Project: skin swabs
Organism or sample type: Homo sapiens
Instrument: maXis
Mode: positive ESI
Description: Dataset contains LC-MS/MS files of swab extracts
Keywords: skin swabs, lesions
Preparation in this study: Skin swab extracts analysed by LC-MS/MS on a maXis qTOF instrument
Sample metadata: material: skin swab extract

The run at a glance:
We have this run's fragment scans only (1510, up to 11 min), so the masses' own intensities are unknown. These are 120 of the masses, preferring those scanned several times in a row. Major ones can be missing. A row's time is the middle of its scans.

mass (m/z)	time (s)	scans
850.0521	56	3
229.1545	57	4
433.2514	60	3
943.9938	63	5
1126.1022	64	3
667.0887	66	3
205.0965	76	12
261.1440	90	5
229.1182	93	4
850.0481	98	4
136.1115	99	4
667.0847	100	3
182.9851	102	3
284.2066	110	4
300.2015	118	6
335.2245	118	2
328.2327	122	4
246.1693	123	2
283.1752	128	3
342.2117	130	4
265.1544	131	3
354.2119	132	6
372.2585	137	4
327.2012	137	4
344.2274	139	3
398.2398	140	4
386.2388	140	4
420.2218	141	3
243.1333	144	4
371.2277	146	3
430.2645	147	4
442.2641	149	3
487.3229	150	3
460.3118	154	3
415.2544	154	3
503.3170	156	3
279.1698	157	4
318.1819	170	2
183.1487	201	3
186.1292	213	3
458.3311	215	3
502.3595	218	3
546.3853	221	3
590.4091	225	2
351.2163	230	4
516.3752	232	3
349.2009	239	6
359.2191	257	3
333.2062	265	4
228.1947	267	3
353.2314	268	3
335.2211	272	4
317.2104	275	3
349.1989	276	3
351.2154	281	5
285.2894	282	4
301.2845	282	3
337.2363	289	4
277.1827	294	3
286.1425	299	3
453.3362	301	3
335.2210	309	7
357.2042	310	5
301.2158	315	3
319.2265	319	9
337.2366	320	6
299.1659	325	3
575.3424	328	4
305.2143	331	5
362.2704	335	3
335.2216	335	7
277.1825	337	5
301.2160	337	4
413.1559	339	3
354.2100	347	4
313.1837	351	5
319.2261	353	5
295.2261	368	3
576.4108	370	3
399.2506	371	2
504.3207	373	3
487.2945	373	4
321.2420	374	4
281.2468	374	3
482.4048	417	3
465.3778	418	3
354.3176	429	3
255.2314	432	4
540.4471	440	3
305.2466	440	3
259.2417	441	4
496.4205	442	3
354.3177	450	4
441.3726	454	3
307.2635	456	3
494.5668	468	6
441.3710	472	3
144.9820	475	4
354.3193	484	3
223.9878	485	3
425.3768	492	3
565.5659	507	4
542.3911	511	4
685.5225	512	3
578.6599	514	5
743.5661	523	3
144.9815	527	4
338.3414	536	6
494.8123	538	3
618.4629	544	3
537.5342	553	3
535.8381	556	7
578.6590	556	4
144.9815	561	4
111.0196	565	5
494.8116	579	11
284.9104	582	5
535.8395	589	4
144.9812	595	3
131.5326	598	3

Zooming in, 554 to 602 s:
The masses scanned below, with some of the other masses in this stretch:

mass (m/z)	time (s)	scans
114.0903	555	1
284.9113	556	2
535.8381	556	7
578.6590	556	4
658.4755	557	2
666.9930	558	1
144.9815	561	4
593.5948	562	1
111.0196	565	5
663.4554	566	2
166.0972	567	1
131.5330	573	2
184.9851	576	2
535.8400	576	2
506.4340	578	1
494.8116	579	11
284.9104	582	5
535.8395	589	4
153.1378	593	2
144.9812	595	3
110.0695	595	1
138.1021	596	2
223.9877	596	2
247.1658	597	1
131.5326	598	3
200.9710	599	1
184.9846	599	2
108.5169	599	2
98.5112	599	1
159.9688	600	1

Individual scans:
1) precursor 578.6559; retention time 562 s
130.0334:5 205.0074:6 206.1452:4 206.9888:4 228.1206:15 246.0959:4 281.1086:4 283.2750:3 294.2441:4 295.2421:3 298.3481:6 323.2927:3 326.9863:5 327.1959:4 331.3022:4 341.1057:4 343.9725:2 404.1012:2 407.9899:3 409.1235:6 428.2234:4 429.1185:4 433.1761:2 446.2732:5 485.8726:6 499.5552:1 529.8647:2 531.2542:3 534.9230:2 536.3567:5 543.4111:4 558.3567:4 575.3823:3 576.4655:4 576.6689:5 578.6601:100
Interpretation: Best ion formula, uncertain: C40H84N+. A better scan would help confirm this.

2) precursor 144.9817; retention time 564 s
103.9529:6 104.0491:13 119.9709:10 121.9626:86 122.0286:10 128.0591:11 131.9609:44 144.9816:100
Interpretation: Likely inorganic or metal-containing ion. Confidence 0.80.

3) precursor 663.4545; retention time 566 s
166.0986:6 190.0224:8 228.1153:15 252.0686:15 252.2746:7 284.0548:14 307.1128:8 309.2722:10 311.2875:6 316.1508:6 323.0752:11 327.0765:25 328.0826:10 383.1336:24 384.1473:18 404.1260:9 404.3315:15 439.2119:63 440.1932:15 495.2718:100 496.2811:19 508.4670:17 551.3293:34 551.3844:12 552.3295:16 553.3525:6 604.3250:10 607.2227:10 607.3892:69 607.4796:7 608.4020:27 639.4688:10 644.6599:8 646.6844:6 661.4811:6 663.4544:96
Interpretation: Ion C42H64O4P+, likely [M+H]+ of C42H63O4P; structure open.

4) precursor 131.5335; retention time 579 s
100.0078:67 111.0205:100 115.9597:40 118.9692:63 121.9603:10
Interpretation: Likely inorganic or metal-containing ion. A better scan would help confirm this. Confidence 0.54.

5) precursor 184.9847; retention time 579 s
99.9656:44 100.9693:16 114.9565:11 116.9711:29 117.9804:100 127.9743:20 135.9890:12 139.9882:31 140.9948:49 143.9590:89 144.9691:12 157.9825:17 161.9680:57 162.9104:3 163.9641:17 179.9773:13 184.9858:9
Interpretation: Likely inorganic or metal-containing ion. Confidence 0.80.

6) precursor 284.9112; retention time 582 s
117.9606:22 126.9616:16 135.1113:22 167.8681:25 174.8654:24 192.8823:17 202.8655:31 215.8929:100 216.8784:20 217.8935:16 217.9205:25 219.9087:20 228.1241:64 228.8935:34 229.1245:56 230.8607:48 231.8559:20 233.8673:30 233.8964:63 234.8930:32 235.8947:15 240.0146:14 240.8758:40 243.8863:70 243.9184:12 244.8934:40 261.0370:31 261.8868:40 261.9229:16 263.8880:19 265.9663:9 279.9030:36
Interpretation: Likely inorganic or metal-containing ion. A better scan would help confirm this. Confidence 0.70.

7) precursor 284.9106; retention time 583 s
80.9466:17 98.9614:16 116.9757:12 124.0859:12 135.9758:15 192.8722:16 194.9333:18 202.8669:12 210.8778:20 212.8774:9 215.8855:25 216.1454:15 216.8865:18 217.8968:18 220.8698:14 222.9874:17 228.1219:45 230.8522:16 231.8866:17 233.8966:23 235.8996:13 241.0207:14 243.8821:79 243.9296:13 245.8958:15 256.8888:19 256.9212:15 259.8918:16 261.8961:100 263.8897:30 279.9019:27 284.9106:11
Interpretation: Likely inorganic or metal-containing ion. A better scan would help confirm this. Confidence 0.72.

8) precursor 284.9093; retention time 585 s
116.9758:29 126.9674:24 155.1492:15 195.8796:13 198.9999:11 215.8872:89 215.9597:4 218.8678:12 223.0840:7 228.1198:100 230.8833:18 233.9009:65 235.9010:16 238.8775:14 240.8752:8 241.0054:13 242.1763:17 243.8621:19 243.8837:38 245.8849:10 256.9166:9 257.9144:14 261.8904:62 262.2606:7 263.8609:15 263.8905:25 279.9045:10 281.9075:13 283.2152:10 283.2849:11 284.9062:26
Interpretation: Likely inorganic or metal-containing ion. A better scan would help confirm this. Confidence 0.68.

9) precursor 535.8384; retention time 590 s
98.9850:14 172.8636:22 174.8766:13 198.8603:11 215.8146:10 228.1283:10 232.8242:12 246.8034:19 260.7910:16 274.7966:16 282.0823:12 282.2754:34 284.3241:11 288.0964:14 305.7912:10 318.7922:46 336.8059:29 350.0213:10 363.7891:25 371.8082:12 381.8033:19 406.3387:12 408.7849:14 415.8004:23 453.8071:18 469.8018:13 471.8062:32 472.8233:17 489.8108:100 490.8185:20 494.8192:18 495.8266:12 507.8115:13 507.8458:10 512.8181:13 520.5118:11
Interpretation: Mass differences fit CO to 507.8458, CH3NO to 490.8185. No confident formula. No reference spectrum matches.

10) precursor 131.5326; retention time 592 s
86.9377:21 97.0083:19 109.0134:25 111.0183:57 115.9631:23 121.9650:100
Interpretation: Likely inorganic or metal-containing ion. A better scan would help confirm this. Confidence 0.77.

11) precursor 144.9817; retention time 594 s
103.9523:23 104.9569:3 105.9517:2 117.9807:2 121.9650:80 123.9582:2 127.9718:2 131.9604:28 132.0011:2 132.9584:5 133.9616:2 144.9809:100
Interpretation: Likely inorganic or metal-containing ion. Confidence 0.80.

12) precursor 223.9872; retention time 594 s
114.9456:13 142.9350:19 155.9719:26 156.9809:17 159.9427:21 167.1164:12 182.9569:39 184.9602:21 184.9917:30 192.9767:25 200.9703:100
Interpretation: Likely inorganic or metal-containing ion. A better scan would help confirm this. Confidence 0.78.

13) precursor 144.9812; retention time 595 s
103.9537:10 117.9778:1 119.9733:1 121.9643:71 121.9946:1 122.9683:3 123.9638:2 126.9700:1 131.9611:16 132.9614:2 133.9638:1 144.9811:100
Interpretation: Likely inorganic or metal-containing ion. Confidence 0.80.

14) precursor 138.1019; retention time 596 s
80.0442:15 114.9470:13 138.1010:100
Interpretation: Best ion formula, uncertain: C7H12N3+. A better scan would help confirm this.

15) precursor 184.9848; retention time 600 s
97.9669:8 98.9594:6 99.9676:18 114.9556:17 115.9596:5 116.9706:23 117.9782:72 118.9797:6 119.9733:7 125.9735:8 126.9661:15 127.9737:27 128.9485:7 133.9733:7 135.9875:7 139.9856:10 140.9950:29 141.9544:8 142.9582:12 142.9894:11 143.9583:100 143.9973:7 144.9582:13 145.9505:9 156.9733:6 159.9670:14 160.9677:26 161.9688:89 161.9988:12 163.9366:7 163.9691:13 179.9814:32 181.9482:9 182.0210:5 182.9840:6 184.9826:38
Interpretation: Likely inorganic or metal-containing ion. Confidence 0.80.

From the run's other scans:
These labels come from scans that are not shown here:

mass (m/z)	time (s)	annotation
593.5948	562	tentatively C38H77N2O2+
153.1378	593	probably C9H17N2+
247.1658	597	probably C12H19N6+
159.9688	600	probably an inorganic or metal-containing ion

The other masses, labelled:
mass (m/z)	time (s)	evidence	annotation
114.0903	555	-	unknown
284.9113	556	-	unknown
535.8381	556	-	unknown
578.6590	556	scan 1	tentatively C40H84N+
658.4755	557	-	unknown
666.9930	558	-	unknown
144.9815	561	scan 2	probably an inorganic or metal-containing ion
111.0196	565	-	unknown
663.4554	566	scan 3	probably C42H63O4P [M+H]+
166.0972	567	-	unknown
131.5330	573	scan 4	probably an inorganic or metal-containing ion
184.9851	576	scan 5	probably an inorganic or metal-containing ion
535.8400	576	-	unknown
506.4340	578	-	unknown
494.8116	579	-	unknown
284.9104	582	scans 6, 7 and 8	probably an inorganic or metal-containing ion
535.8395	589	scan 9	unknown
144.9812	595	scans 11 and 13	probably an inorganic or metal-containing ion
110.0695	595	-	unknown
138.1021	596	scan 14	tentatively C7H12N3+
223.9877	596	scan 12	probably an inorganic or metal-containing ion
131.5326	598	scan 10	probably an inorganic or metal-containing ion
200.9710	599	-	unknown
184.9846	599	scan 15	probably an inorganic or metal-containing ion
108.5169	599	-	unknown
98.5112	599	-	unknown